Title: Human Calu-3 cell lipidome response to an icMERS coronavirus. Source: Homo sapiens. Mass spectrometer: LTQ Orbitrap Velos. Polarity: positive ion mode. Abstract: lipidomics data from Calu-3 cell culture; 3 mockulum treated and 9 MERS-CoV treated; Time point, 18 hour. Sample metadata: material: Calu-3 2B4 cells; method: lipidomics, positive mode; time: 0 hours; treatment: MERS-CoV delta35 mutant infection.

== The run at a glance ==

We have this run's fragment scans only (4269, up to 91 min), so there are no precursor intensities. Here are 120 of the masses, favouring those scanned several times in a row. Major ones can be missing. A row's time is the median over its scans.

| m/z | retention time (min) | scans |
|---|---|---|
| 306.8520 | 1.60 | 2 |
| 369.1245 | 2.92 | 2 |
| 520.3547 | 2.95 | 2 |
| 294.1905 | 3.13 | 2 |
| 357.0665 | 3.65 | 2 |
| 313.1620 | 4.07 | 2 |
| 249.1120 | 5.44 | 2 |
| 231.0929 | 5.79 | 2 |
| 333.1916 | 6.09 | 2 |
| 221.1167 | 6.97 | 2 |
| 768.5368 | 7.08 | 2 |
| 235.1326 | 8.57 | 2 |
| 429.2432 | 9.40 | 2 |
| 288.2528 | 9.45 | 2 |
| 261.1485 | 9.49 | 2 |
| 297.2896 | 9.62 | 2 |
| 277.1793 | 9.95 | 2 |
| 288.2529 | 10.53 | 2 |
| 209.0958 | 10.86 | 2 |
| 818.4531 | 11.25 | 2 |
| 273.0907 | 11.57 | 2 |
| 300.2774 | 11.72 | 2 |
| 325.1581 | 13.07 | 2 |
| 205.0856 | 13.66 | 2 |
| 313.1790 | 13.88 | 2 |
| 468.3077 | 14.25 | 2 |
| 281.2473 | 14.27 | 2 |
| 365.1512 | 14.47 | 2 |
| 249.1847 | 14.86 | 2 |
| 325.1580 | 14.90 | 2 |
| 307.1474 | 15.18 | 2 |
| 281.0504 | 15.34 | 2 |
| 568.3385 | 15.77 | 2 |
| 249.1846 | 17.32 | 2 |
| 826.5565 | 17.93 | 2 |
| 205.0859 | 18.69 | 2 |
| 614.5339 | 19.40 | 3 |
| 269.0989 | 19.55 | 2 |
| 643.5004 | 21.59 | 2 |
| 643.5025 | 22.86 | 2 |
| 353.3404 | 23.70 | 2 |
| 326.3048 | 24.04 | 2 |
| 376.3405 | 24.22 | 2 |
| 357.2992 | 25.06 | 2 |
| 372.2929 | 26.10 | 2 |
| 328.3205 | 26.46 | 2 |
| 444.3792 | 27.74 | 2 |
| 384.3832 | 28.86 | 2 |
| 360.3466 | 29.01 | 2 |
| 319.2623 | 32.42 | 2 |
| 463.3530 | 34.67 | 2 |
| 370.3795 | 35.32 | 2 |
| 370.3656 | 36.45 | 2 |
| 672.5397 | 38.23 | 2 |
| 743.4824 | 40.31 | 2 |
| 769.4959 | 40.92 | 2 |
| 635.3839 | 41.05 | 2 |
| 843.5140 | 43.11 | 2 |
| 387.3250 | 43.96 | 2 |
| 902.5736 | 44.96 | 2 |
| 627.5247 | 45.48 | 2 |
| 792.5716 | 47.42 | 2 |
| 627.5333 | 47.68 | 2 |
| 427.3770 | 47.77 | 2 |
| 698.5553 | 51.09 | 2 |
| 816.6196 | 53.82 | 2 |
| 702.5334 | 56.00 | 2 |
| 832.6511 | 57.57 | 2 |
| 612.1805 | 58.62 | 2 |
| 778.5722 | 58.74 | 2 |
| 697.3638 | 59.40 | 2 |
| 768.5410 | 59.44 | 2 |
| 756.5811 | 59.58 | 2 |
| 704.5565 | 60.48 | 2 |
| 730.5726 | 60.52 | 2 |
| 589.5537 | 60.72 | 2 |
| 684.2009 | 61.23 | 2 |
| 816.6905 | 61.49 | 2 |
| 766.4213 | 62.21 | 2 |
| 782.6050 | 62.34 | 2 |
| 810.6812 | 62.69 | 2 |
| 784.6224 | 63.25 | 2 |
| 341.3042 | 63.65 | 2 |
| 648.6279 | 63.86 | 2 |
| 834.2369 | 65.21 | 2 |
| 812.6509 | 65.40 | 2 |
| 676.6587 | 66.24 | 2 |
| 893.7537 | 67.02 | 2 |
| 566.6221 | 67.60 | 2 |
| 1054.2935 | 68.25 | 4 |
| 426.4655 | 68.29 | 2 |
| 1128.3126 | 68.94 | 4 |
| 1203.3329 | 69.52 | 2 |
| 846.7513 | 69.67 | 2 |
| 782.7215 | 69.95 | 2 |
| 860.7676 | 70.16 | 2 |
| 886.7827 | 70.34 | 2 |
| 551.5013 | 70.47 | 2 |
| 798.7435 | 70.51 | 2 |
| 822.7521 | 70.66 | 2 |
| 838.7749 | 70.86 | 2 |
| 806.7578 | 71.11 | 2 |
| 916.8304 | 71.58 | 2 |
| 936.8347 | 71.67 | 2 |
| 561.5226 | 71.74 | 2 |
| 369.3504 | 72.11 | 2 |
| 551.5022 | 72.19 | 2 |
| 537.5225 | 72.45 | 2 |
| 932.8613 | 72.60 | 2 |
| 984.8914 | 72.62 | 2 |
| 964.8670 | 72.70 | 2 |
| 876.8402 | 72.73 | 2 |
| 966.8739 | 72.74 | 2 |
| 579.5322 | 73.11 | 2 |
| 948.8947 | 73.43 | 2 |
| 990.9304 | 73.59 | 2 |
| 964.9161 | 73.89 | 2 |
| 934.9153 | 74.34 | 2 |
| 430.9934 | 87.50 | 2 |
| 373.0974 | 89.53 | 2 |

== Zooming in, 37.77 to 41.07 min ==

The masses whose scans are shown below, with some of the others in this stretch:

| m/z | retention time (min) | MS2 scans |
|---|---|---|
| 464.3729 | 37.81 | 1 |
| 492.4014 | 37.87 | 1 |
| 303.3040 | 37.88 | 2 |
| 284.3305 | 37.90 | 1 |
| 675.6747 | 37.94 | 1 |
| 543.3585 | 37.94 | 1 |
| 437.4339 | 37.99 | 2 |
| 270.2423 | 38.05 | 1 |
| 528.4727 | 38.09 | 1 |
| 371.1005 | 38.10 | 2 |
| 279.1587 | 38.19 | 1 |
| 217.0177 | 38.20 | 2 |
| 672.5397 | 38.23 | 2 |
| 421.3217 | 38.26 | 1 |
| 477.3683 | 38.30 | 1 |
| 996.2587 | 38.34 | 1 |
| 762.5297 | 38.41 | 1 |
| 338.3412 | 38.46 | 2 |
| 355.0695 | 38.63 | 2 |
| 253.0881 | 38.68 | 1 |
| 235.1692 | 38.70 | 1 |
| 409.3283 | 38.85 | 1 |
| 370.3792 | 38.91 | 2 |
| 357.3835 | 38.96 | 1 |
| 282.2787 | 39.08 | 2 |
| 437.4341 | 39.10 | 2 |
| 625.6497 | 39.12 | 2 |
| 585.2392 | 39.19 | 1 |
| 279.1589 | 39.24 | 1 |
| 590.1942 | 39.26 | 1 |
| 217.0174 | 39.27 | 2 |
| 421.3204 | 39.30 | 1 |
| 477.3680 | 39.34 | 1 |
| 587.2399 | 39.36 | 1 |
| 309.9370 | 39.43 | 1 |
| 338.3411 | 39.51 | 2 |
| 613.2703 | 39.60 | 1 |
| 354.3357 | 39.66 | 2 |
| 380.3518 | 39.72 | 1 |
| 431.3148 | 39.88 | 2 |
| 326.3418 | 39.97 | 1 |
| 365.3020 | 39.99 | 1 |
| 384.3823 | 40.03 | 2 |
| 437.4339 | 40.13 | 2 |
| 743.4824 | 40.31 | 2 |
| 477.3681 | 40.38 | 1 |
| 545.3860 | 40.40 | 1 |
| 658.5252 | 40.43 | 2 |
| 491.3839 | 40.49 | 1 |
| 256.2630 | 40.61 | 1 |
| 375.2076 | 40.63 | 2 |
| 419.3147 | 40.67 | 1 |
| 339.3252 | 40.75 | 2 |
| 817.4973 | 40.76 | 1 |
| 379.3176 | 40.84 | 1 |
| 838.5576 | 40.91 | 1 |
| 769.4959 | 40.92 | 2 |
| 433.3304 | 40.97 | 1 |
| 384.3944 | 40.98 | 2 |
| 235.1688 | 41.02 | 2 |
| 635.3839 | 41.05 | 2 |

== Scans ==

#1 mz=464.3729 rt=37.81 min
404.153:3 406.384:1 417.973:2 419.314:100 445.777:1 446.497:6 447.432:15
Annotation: Best ion formula, uncertain: C28H50NO4+.
Ranked candidates for C28H46O4 [M+NH4]+: Didecyl phthalate, CCCCCCCCCCOC(=O)c1ccccc1C(=O)OCCCCCCCCCC: 0.18 | none of these: 0.82
Annotated peaks: 419.314: C26H43O4+

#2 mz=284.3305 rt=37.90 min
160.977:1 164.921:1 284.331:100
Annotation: Best ion formula, uncertain: C19H42N+. This scan alone may not settle the call.

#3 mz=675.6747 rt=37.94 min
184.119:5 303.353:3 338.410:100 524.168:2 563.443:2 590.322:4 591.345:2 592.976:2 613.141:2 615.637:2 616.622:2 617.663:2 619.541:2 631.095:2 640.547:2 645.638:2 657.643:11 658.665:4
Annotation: Best ion formula, uncertain: C44H87N2O2+. This scan alone may not settle the call. Much of the strong signal is not assigned to this ion.

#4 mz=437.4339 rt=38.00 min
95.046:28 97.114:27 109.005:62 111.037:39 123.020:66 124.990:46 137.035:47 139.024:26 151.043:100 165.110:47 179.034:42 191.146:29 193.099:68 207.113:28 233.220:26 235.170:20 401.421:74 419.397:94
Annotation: Ion formula C29H57O2+; adduct and structure open. This scan alone may not settle the call. Much of the strong signal is not assigned to this ion.

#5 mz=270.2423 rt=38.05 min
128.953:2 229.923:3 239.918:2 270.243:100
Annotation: Best ion formula, uncertain: C16H32NO2+. This scan alone may not settle the call.

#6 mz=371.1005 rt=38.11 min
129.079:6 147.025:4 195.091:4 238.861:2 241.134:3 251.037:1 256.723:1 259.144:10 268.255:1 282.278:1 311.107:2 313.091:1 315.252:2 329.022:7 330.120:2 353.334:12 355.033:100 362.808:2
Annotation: Reads as siloxane background ion. This scan alone may not settle the call.

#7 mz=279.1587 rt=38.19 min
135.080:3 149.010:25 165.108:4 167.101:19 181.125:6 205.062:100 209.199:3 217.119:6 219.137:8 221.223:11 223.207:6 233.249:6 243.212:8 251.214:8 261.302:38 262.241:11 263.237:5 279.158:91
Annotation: Ion formula C16H23O4+; adduct and structure open. This scan alone may not settle the call. Much of the strong signal is not assigned to this ion.

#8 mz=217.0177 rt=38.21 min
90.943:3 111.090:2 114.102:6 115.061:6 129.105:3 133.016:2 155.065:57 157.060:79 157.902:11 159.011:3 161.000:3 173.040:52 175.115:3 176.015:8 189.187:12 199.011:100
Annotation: No formula scored well. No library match.

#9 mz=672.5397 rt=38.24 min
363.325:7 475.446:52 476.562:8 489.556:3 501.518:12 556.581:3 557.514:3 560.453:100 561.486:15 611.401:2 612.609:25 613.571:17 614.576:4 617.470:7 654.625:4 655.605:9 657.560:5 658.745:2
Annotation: Best ion formula, uncertain: C38H74NO8+.
Annotated peaks: 363.325: C24H43O2+ | 560.453: C31H62NO7+ | 561.486: C36H65O4+

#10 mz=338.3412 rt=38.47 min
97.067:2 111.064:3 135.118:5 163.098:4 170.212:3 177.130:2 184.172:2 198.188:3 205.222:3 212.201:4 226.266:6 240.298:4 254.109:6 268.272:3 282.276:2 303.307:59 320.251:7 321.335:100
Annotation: Ion formula C22H44NO+; adduct and structure open. This scan alone may not settle the call.

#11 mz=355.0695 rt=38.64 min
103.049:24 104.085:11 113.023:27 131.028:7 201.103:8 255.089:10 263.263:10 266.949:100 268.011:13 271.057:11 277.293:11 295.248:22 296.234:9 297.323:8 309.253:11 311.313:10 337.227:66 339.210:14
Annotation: Reads as siloxane background ion. This scan alone may not settle the call.

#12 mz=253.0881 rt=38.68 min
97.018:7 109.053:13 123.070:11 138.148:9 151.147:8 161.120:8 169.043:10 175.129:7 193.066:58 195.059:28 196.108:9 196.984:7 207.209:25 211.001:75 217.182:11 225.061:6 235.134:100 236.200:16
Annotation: Precursor loses C2H4O2 to 193.066. No formula scored well. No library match.

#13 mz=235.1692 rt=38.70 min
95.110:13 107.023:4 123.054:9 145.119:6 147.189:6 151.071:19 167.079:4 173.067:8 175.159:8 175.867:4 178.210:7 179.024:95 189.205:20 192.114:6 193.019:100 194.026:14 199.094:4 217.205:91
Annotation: Best ion formula, uncertain: C15H23O2+. This scan alone may not settle the call. Much of the strong signal is not assigned to this ion.

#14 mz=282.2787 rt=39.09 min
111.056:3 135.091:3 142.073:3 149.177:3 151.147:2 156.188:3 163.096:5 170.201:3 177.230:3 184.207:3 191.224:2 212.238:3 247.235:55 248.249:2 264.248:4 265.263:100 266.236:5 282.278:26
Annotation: Best ion formula, uncertain: C18H36NO+. Much of the strong signal is not assigned to this ion.

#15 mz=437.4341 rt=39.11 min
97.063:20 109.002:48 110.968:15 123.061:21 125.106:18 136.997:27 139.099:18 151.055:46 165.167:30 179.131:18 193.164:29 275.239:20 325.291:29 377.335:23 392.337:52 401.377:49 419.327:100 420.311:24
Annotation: Best ion formula, uncertain: C29H57O2+. This scan alone may not settle the call. Much of the strong signal is not assigned to this ion.

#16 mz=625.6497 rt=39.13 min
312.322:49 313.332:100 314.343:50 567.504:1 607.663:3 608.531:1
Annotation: Best ion formula, uncertain: C40H83N2O2+. The selected precursor is its M+2 isotope peak.

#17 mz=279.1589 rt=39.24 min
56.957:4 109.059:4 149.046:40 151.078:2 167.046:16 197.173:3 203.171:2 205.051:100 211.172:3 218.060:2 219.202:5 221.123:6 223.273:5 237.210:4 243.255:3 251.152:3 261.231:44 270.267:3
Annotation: Ion formula C16H23O4+; adduct and structure open. This scan alone may not settle the call. Much of the strong signal is not assigned to this ion.

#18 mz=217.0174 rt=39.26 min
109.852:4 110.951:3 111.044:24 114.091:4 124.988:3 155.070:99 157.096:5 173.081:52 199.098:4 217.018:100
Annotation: Low-mass fragments fit 111.044 C6H7O2+. No formula scored well. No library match.

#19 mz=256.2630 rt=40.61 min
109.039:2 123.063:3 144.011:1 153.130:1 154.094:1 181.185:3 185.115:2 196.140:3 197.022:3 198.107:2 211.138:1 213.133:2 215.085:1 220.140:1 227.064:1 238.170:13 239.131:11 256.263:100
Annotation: Best ion formula, uncertain: C16H34NO+. This scan alone may not settle the call.

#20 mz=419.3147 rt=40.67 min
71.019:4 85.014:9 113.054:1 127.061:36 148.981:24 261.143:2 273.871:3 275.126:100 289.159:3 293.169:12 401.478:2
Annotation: Ion formula C26H43O4+; adduct and structure open. This scan alone may not settle the call. Much of the strong signal is not assigned to this ion.

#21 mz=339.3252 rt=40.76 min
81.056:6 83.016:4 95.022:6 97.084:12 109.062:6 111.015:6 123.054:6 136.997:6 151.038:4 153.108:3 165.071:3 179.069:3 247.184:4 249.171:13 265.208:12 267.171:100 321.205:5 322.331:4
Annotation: Ion formula C22H43O2+; adduct and structure open. This scan alone may not settle the call. Much of the strong signal is not assigned to this ion.

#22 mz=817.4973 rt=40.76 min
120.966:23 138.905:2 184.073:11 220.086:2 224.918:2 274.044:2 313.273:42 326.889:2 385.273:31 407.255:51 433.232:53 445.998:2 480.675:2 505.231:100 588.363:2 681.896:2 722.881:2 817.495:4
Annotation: Best ion formula, uncertain: C44H75NaO10P+.
Annotated peaks: 313.273: C19H37O3+ | 385.273: C25H37O3+ | 433.232: C19H39NaO7P+ | 505.231: C25H39NaO7P+ | 817.495: C44H75NaO10P+ (precursor)

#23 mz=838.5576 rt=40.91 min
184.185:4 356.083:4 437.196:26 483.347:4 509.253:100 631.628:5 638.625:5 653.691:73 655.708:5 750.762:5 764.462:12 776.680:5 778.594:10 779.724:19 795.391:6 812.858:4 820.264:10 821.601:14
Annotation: Best ion formula, uncertain: C46H81NO10P+. This scan alone may not settle the call.
Annotated peaks: 437.196: C26H29O6+ | 509.253: C26H40NO7P+• | 638.625: C44H80NO+ | 764.462: C42H69O10P+•

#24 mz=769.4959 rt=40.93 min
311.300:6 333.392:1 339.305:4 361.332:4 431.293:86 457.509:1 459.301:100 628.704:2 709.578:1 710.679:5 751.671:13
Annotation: Best ion formula, uncertain: C40H75NaO10P+. Another ion of the same compound would help confirm this.

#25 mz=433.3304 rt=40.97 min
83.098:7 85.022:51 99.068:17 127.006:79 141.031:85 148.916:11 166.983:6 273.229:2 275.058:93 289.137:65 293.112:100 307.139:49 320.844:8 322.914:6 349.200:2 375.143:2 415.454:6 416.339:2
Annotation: Best ion formula, uncertain: C27H45O4+. This scan alone may not settle the call. Much of the strong signal is not assigned to this ion.

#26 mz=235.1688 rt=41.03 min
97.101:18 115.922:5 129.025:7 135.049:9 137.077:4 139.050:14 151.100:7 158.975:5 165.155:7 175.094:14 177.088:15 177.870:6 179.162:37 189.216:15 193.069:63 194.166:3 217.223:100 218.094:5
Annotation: Best ion formula, uncertain: C15H23O2+. This scan alone may not settle the call. Much of the strong signal is not assigned to this ion.

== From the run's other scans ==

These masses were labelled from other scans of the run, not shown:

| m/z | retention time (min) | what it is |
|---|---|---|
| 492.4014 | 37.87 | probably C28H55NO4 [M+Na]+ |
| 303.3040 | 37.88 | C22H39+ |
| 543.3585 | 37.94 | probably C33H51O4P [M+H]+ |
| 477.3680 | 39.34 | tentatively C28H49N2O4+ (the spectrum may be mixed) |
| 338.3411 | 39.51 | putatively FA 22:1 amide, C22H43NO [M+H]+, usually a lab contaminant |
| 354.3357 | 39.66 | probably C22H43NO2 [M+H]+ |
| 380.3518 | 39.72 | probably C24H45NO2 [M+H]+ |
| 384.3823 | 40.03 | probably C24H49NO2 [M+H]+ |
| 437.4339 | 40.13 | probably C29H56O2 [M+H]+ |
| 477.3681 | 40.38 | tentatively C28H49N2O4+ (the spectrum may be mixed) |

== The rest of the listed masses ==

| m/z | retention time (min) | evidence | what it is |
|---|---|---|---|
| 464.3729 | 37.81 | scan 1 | tentatively C28H50NO4+ |
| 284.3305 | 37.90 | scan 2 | tentatively C19H42N+ |
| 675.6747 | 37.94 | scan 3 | tentatively C44H87N2O2+ (the spectrum may be mixed) |
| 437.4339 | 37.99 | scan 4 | probably C29H57O2+ (the spectrum may be mixed) |
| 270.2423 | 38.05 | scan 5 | tentatively C16H32NO2+ |
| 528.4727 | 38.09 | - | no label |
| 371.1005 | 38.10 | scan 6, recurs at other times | probably a siloxane background ion (perhaps background, or a peak's tail) |
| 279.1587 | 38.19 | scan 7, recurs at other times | probably C16H23O4+ (the spectrum may be mixed) (perhaps background, or a peak's tail) |
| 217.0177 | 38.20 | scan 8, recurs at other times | no label (perhaps background, or a peak's tail) |
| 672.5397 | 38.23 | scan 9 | tentatively C38H74NO8+ |
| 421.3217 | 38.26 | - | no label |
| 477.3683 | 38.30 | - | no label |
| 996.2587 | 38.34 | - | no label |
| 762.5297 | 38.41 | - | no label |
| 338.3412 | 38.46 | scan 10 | probably C22H44NO+ |
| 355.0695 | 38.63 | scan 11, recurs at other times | probably a siloxane background ion (perhaps background, or a peak's tail) |
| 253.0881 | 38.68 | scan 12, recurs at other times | no label (perhaps background, or a peak's tail) |
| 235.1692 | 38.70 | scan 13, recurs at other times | tentatively C15H23O2+ (the spectrum may be mixed) (perhaps background, or a peak's tail) |
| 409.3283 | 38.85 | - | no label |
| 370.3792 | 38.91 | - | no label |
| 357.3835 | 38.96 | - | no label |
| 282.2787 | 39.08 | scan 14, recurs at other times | tentatively C18H36NO+ (the spectrum may be mixed) (perhaps background, or a peak's tail) |
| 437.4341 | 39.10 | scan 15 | tentatively C29H57O2+ (the spectrum may be mixed) |
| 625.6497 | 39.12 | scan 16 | perhaps an isotope peak of C40H83N2O2+ |
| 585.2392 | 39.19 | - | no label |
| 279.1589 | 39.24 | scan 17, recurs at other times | probably C16H23O4+ (the spectrum may be mixed) (perhaps background, or a peak's tail) |
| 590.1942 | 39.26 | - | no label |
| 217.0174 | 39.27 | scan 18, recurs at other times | no label (perhaps background, or a peak's tail) |
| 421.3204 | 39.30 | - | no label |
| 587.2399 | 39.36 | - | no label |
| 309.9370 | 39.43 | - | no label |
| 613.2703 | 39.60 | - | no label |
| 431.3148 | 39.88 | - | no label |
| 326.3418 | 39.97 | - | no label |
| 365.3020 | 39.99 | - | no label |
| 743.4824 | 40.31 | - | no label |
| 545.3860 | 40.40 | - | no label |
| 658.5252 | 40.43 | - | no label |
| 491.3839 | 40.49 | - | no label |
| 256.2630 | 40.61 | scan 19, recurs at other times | tentatively C16H34NO+ (perhaps background, or a peak's tail) |
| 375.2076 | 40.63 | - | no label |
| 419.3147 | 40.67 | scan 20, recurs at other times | probably C26H43O4+ (the spectrum may be mixed) (perhaps background, or a peak's tail) |
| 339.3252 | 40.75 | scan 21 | probably C22H43O2+ (the spectrum may be mixed) |
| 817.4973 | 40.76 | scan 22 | tentatively C44H75NaO10P+ |
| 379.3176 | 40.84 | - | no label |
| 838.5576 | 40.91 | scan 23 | tentatively C46H81NO10P+ |
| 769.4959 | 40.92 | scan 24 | tentatively C40H75NaO10P+ |
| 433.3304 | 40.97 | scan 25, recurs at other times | tentatively C27H45O4+ (the spectrum may be mixed) (perhaps background, or a peak's tail) |
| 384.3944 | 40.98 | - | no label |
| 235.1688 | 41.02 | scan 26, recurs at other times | tentatively C15H23O2+ (the spectrum may be mixed) (perhaps background, or a peak's tail) |
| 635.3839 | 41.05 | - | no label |